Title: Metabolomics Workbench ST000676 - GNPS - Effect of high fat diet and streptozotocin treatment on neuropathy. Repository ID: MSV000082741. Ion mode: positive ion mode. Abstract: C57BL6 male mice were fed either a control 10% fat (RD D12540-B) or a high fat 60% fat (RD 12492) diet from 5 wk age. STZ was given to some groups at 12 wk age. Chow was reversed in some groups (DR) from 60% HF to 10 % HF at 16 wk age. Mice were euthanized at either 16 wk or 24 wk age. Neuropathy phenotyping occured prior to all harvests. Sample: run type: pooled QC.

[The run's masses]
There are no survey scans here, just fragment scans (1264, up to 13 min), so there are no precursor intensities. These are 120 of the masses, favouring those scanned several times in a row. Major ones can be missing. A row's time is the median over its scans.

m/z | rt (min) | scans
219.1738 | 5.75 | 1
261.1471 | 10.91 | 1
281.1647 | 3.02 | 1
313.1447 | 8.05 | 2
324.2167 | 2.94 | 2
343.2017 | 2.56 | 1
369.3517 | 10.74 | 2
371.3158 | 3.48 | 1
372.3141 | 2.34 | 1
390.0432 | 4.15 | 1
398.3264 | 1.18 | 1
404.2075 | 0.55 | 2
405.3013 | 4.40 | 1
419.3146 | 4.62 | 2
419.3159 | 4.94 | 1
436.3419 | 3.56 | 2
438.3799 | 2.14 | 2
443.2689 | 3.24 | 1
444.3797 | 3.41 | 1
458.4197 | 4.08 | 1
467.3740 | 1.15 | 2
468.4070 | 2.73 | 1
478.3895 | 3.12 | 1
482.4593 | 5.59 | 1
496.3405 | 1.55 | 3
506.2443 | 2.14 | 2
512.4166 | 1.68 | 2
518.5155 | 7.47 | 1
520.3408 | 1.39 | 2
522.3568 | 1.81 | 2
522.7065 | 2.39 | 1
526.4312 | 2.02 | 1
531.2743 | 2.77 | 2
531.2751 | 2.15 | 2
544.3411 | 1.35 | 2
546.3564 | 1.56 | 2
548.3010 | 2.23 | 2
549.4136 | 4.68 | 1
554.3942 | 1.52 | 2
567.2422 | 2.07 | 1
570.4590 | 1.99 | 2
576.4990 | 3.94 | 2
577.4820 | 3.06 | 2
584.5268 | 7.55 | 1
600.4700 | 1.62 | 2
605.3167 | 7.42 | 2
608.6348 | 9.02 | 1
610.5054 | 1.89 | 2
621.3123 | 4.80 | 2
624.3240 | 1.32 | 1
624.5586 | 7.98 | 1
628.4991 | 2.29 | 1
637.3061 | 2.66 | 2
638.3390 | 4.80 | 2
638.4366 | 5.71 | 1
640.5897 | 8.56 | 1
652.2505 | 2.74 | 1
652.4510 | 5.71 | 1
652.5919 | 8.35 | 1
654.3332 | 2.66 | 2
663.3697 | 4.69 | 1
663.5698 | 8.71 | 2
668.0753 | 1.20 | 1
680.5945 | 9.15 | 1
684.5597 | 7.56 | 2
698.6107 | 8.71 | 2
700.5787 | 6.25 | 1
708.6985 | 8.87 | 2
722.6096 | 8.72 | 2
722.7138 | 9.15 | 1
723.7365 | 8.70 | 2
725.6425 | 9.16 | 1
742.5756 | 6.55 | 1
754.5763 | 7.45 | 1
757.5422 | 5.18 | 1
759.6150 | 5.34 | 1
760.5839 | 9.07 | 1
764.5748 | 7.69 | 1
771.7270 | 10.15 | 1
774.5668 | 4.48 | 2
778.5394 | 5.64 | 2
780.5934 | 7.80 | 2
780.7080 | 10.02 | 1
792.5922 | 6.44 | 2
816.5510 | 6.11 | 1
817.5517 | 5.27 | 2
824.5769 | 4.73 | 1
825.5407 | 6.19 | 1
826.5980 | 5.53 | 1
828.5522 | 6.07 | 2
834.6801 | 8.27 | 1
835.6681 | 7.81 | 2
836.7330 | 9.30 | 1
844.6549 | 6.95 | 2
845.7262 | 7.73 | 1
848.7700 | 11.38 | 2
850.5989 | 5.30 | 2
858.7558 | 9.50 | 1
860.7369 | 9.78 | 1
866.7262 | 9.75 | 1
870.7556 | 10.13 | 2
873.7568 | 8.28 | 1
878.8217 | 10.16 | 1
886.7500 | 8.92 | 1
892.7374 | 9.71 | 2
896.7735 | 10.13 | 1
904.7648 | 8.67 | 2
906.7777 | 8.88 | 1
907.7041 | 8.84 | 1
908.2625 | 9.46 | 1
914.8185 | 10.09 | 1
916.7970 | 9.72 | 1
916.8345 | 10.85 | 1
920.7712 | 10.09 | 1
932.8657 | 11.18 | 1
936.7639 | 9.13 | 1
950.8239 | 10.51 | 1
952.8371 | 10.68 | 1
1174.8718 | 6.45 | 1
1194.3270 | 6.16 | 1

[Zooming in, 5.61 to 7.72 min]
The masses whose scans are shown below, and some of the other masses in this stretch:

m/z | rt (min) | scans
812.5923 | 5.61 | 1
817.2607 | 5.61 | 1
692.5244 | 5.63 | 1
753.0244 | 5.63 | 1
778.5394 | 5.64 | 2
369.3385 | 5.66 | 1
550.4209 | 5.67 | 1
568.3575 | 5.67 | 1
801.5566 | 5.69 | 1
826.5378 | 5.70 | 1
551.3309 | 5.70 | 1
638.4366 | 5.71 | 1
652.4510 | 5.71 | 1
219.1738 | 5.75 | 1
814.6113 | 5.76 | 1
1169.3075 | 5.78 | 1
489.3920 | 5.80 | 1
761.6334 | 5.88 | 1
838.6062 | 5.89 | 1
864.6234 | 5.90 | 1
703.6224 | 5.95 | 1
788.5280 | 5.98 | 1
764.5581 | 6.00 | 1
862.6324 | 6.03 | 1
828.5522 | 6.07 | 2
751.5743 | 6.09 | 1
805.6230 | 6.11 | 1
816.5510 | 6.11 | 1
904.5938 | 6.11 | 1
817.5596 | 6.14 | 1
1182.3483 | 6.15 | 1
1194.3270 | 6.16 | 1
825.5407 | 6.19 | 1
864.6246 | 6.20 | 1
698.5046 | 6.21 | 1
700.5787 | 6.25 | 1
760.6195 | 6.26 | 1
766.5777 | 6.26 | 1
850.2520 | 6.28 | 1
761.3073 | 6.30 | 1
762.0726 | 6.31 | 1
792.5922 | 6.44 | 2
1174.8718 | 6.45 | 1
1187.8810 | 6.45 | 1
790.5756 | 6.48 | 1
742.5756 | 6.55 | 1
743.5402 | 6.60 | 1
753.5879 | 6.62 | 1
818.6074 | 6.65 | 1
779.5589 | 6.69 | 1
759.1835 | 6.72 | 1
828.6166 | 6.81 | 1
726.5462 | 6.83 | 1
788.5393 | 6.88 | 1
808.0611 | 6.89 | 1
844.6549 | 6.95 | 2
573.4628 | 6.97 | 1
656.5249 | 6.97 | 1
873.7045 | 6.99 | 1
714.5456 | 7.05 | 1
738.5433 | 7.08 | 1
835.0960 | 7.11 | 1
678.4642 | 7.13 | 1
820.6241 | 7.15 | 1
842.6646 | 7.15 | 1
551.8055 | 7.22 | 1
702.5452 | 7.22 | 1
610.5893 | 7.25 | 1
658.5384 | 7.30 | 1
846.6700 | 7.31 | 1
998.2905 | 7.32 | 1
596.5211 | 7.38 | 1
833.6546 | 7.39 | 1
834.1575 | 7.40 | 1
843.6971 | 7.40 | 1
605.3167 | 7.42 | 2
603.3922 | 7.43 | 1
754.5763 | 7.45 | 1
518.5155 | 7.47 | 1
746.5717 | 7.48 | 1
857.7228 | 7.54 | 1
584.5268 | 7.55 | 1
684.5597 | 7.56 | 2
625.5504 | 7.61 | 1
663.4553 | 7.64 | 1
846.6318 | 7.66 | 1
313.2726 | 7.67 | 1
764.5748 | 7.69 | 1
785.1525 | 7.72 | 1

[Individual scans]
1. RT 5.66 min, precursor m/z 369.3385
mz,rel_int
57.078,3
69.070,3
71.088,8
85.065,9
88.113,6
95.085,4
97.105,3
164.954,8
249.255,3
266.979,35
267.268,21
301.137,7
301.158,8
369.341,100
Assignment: Small ions: 95.085 C7H11+, 88.113 C5H14N+, 85.065 C5H9O+, 69.070 C5H9+.

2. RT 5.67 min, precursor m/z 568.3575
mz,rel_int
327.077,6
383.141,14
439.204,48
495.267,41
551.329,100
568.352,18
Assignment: C34H51NO4P+; most likely C34H47O4P as [M+NH4]+. No structure assigned. Confidence 0.90.
Peak assignments:
- m/z 568.352 C34H51NO4P+ precursor
- m/z 551.329 C34H48O4P+ (NH3 lost)
- m/z 495.267 C30H40O4P+ (C4H11N lost)
- m/z 439.204 C26H32O4P+
- m/z 383.141 C22H24O4P+
- m/z 327.077 C18H16O4P+
Possible structures for C34H47O4P [M+NH4]+ (probability):
- 0.22 bis(2,4-ditert-butylphenyl) phenyl phosphate, CC(C)(C)c1ccc(OP(=O)(Oc2ccccc2)Oc2ccc(C(C)(C)C)cc2C(C)(C)C)c(C(C)(C)C)c1
- 0.12 CC(C)(C)c1ccc(OP(=O)(Oc2ccc(C(C)(C)C)cc2)Oc2ccc(C(C)(C)C)cc2C(C)(C)C)cc1 (in silico)
- 0.66 something else

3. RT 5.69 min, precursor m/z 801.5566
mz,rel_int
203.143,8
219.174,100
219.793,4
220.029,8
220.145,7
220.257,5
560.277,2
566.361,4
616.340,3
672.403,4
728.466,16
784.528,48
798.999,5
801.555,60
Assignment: [M+NH4]+ of C48H69N3O6; best candidate, uncertain: Irganox 3114, CC(C)(C)c1cc(Cn2c(=O)n(Cc3cc(C(C)(C)C)c(O)c(C(C)(C)C)c3)c(=O)n(Cc3cc(C(C)(C)C)c(O)c(C(C)(C)C)c3)c2=O)cc(C(C)(C)C)c1O. Confidence 0.66. Likely class: Benzene and substituted derivatives.
Peak assignments:
- m/z 801.555 C48H73N4O6+ precursor
- m/z 784.528 C48H70N3O6+ (NH3 lost)
- m/z 672.403 C40H54N3O6+
- m/z 220.145 C12H18N3O+
- m/z 219.174 C15H23O+
- m/z 203.143 C14H19O+
Possible structures for C48H69N3O6 [M+NH4]+ (probability):
- 0.66 Irganox 3114, CC(C)(C)c1cc(Cn2c(=O)n(Cc3cc(C(C)(C)C)c(O)c(C(C)(C)C)c3)c(=O)n(Cc3cc(C(C)(C)C)c(O)c(C(C)(C)C)c3)c2=O)cc(C(C)(C)C)c1O
- 0.34 something else

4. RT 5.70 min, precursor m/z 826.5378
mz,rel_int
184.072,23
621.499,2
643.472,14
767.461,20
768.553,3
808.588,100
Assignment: Composition C46H78NNaO8P+; not identified further.

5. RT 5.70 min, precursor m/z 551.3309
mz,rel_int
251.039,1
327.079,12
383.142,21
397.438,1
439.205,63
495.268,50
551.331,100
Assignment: Elutes with scan 2, and the two masses fit one molecule, C34H47O4P, as [M+NH4]+ there and [M+H]+ here. So this ion is probably C34H48O4P+.

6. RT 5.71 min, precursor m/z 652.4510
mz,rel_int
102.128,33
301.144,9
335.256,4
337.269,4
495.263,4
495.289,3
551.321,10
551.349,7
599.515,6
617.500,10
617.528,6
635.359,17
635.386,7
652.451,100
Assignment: Small ions: 102.128 C6H16N+.

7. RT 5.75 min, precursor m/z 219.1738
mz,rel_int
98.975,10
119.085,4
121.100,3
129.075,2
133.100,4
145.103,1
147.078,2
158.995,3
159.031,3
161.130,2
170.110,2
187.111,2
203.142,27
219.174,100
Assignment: Small ions: 121.100 C9H13+, 119.085 C9H11+.

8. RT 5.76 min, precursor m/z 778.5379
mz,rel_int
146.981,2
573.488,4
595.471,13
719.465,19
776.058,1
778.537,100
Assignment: Best ion formula, uncertain: C42H78NNaO8P+. Confidence 0.51.
Peak assignments:
- m/z 778.537 C42H78NNaO8P+ precursor
- m/z 719.465 C39H69NaO8P+ (C3H9N lost)
- m/z 573.488 C37H65O4+
- m/z 146.981 C2H5NaO4P+

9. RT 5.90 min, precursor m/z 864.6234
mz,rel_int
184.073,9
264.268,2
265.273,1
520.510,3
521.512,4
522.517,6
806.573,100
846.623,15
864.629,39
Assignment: Best ion formula, uncertain: C46H88NO13+. The selected precursor is its M+2 isotope peak. Confidence 0.61.

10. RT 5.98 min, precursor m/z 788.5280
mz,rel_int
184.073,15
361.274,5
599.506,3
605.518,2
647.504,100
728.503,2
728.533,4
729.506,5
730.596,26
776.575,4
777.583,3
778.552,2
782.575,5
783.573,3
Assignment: Best ion formula, uncertain: C45H75NO8P+. Confidence 0.90.
Peak assignments:
- m/z 647.504 C43H67O4+
- m/z 361.274 C23H37O3+
- m/z 184.073 C5H15NO4P+

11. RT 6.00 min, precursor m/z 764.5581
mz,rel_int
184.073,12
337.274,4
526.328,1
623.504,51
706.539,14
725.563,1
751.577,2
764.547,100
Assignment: Best ion formula, uncertain: C44H79NO7P+. This scan alone may not settle the call. Confidence 0.64.
Peak assignments:
- m/z 623.504 C41H67O4+
- m/z 337.274 C21H37O3+
- m/z 184.073 C5H15NO4P+

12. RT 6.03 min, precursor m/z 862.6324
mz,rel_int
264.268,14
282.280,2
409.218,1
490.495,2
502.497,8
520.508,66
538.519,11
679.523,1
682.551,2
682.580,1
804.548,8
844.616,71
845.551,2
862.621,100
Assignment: A weak lead: Hex2Cer 34:1;O2, C46H87NO13, [M+H]+. Confidence 0.67.
Peak assignments:
- m/z 862.621 C46H88NO13+ precursor
- m/z 844.616 C46H86NO12+ (H2O lost)
- m/z 804.548 C42H78NO13+ (C4H10 lost)
- m/z 538.519 C34H68NO3+
- m/z 520.508 C34H66NO2+
- m/z 502.497 C34H64NO+
- m/z 264.268 C18H34N+

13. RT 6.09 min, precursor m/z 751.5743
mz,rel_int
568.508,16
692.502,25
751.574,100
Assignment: [M+Na]+ of SM 36:2;O2, C41H81N2O6P. Confidence 0.96.
Peak assignments:
- m/z 751.574 C41H81N2NaO6P+ precursor
- m/z 692.502 C38H72NNaO6P+ (C3H9N lost)

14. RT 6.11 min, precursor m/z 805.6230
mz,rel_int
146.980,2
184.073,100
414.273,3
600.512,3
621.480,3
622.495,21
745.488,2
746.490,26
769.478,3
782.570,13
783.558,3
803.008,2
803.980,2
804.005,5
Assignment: C47H86N2O6P+; most likely C47H85N2O6P as [M+H]+. No structure assigned. This scan alone may not settle the call. Confidence 0.84.
Peak assignments:
- m/z 622.495 C37H69NO4P+
- m/z 184.073 C5H15NO4P+

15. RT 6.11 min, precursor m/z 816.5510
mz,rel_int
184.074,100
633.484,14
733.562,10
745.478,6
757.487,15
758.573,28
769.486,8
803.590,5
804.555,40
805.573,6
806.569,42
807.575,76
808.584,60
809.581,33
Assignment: Best ion formula, uncertain: C45H80NNaO8P+. This scan alone may not settle the call.

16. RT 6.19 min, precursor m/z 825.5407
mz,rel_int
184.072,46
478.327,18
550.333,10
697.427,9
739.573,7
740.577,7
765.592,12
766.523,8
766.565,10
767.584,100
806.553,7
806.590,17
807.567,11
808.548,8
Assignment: Best ion formula, uncertain: C44H78N2O10P+.

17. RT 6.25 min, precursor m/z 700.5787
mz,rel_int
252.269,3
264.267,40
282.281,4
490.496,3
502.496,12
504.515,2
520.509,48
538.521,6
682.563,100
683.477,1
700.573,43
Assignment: A weak lead: HexCer 34:1;O2, C40H77NO8, [M+H]+. Confidence 0.54.
Peak assignments:
- m/z 700.573 C40H78NO8+ precursor
- m/z 682.563 C40H76NO7+ (H2O lost)
- m/z 538.521 C34H68NO3+
- m/z 520.509 C34H66NO2+
- m/z 502.496 C34H64NO+
- m/z 264.267 C18H34N+

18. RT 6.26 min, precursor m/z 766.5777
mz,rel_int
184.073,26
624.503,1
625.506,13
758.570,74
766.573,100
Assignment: Composition C44H81NO7P+; not identified further.

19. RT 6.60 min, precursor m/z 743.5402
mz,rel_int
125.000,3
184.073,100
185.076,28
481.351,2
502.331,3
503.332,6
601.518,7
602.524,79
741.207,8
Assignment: Best ion formula, uncertain: C41H77NO8P+. The selected precursor is its M+1 isotope peak. Confidence 0.76.

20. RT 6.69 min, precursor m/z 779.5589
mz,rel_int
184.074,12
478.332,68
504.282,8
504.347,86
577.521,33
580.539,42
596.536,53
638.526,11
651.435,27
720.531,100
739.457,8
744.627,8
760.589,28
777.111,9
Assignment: Best ion formula, uncertain: C43H81NaO8P+. Another ion of the same compound would help confirm this.

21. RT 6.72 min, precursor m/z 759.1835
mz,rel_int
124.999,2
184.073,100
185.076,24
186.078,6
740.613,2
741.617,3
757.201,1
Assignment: Tentative formulas, best first: C22H40N4O23P+, score 0.12.

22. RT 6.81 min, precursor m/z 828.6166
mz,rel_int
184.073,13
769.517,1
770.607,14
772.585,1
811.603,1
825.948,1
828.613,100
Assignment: A weak lead: PC 38:3;O, C46H86NO9P, [M+H]+. Confidence 0.65.
Peak assignments:
- m/z 828.613 C46H87NO9P+ precursor
- m/z 772.585 C43H83NO8P+ (C3H4O lost)
- m/z 770.607 C44H85NO7P+ (C2H2O2 lost)
- m/z 184.073 C5H15NO4P+

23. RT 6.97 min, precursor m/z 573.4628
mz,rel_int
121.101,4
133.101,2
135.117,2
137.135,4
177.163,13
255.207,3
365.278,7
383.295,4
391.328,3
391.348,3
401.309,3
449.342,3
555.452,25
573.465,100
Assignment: Neutral losses: H2O to 555.452. Small ions: 135.117 C10H15+, 133.101 C10H13+, 121.101 C9H13+.

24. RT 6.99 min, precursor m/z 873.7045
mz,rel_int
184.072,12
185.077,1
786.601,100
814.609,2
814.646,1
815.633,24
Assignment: C49H98N2O8P+; most likely C49H94NO8P as [M+NH4]+. No structure assigned. Confidence 0.86.
Peak assignments:
- m/z 786.601 C44H85NO8P+ (C5H13N lost)
- m/z 184.072 C5H15NO4P+

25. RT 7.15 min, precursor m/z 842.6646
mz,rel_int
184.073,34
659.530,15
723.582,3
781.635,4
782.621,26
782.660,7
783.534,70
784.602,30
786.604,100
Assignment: C48H93NO8P+; most likely C48H92NO8P as [M+H]+. No structure assigned. Confidence 0.78.
Peak assignments:
- m/z 786.604 C44H85NO8P+ (C4H8 lost)
- m/z 782.621 C46H87O7P+•
- m/z 184.073 C5H15NO4P+

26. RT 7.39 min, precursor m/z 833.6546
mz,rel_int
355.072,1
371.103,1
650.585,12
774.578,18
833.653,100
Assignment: Likely the lipid SM 42:3;O2 (C47H91N2O6P, [M+Na]+). Confidence 0.82.
Peak assignments:
- m/z 833.653 C47H91N2NaO6P+ precursor
- m/z 774.578 C44H82NNaO6P+ (C3H9N lost)

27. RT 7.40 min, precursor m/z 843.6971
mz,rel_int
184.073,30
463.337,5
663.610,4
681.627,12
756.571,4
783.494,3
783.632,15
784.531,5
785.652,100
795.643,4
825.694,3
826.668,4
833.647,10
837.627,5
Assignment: Likely the lipid PC O-40:3 (C48H92NO7P, [M+NH4]+). This scan alone may not settle the call. Confidence 0.76.
Peak assignments:
- m/z 785.652 C45H90N2O6P+ (C3H6O lost)
- m/z 681.627 C45H81N2O2+
- m/z 184.073 C5H15NO4P+

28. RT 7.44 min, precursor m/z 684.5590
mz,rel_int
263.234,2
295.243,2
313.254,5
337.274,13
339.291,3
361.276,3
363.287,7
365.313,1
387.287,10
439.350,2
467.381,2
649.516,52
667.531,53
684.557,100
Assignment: Lipid: DG 40:7 (C43H70O5, [M+NH4]+). Sum composition; the individual chains are not resolved.
Peak assignments:
- m/z 684.557 C43H74NO5+ precursor
- m/z 667.531 C43H71O5+ (NH3 lost)
- m/z 649.516 C43H69O4+ (H2O + NH3 lost)
- m/z 387.287 C25H39O3+
- m/z 363.287 C23H39O3+
- m/z 337.274 C21H37O3+
- m/z 295.243 C22H31+

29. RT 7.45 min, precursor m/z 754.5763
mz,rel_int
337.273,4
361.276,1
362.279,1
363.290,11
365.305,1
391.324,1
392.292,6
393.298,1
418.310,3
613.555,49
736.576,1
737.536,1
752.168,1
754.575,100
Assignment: A weak lead: PE O-38:4, C43H80NO7P, [M+H]+. Confidence 0.57.
Peak assignments:
- m/z 754.575 C43H81NO7P+ precursor
- m/z 613.555 C41H73O3+
- m/z 418.310 C22H45NO4P+
- m/z 392.292 C20H43NO4P+
- m/z 363.290 C23H39O3+
- m/z 337.273 C21H37O3+

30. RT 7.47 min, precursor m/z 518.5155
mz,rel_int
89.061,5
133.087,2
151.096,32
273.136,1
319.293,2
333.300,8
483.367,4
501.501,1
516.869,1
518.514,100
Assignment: C31H68NO4+; most likely C31H64O4 as [M+NH4]+. No structure assigned. Confidence 0.70.
Peak assignments:
- m/z 518.514 C31H68NO4+ precursor
- m/z 333.300 C19H41O4+
- m/z 151.096 C6H15O4+
Possible structures for C31H64O4 [M+NH4]+ (probability):
- 0.39 2-[2-(2-pentacosoxyethoxy)ethoxy]ethanol, CCCCCCCCCCCCCCCCCCCCCCCCCOCCOCCOCCO
- 0.19 1-[2-[2-(2-dodecoxyethoxy)ethoxy]ethoxy]tridecane, CCCCCCCCCCCCCOCCOCCOCCOCCCCCCCCCCCC
- 0.42 something else

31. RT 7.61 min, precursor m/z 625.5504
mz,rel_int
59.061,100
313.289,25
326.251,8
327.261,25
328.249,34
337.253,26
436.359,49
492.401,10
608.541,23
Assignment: Best ion formula, uncertain: C37H73N2O5+. Another ion of the same compound would help confirm this.

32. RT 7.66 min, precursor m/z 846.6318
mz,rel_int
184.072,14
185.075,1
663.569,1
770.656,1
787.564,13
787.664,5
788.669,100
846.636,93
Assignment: Best ion formula, uncertain: C48H90NNaO7P+. This scan alone may not settle the call.

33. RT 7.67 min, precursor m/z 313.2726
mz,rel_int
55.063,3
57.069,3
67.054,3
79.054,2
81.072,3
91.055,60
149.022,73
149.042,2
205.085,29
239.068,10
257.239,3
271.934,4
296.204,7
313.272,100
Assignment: Best ion formula, uncertain: C19H37O3+. This scan alone may not settle the call.

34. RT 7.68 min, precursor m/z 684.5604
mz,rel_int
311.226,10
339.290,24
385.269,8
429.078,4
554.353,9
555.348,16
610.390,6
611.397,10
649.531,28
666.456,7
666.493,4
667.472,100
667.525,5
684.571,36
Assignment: Composition C43H74NO5+; not identified further.

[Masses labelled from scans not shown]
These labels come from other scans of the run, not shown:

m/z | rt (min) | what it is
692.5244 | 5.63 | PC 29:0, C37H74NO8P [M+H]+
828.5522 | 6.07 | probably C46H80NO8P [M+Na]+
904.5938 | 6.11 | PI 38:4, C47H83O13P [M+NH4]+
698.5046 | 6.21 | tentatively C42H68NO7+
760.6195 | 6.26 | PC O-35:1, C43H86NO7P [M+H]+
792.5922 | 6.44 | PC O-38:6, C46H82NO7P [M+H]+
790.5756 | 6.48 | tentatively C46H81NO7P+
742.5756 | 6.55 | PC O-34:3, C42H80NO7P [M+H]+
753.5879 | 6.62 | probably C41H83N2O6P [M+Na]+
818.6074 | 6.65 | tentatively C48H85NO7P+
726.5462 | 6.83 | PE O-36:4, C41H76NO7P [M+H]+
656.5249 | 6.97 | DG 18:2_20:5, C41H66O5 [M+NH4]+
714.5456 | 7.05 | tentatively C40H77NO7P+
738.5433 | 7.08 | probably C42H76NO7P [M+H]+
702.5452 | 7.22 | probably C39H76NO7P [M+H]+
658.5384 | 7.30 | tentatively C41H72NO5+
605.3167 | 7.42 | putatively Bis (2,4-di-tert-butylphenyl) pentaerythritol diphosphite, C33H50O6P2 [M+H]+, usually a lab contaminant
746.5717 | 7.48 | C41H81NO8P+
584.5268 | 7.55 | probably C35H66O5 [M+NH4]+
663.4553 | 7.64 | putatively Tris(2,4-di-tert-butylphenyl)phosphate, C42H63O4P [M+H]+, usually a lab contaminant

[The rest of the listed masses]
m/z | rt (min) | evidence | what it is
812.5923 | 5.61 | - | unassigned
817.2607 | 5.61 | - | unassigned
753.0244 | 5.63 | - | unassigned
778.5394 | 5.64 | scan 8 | tentatively C42H78NNaO8P+
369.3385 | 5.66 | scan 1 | unassigned
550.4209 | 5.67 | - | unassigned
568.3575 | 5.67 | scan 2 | probably C34H47O4P [M+NH4]+
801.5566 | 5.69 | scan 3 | tentatively Irganox 3114, C48H69N3O6 [M+NH4]+, usually a lab contaminant
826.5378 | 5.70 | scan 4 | probably C46H78NNaO8P+
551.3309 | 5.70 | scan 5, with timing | probably [M+H]+ of the molecule that gives 568.3575 (C34H47O4P)
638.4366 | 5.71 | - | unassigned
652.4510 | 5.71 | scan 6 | unassigned
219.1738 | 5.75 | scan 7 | unassigned
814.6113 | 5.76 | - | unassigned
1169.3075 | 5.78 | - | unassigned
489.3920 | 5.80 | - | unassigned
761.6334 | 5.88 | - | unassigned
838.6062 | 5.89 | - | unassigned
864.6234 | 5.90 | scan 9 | perhaps an isotope peak of C46H88NO13+
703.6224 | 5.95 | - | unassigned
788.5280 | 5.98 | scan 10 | tentatively C45H75NO8P+
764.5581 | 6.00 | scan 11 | tentatively C44H79NO7P+
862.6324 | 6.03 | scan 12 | tentatively Hex2Cer 34:1;O2, C46H87NO13 [M+H]+
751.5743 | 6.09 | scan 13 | SM 36:2;O2, C41H81N2O6P [M+Na]+
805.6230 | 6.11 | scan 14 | probably C47H85N2O6P [M+H]+
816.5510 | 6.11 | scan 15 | tentatively C45H80NNaO8P+
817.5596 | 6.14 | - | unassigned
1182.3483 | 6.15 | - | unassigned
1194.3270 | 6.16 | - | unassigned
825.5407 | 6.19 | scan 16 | tentatively C44H78N2O10P+
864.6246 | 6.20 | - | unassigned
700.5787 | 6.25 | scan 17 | tentatively HexCer 34:1;O2, C40H77NO8 [M+H]+
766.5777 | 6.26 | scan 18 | probably C44H81NO7P+
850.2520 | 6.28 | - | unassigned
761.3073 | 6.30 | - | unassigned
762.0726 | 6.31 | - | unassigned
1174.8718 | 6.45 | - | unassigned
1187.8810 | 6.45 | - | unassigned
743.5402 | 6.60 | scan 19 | perhaps an isotope peak of C41H77NO8P+
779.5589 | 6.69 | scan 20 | tentatively C43H81NaO8P+
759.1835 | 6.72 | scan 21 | unassigned
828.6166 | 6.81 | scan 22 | tentatively PC 38:3;O, C46H86NO9P [M+H]+
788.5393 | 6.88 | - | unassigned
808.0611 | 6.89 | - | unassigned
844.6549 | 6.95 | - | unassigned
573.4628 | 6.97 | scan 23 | unassigned
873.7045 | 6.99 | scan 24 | probably C49H94NO8P [M+NH4]+
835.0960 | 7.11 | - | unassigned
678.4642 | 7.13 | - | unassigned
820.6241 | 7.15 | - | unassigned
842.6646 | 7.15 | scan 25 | probably C48H92NO8P [M+H]+
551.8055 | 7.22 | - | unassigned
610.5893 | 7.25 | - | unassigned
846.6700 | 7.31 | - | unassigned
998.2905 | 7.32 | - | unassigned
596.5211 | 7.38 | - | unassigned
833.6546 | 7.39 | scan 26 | likely SM 42:3;O2, C47H91N2O6P [M+Na]+
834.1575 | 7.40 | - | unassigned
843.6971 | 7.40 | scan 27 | likely PC O-40:3, C48H92NO7P [M+NH4]+
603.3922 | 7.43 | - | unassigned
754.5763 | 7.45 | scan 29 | tentatively PE O-38:4, C43H80NO7P [M+H]+
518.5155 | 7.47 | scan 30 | probably C31H64O4 [M+NH4]+
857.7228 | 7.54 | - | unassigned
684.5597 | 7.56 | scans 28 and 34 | DG 40:7, C43H70O5 [M+NH4]+
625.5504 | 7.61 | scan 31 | tentatively C37H73N2O5+
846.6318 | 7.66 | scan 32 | tentatively C48H90NNaO7P+
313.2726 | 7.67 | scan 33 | tentatively C19H37O3+
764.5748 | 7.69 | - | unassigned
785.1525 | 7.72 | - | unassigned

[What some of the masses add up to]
- At 5.67 min, 2 masses probably come from one molecule, C34H47O4P: 568.3575 [M+NH4]+ and 551.3309 [M+H]+.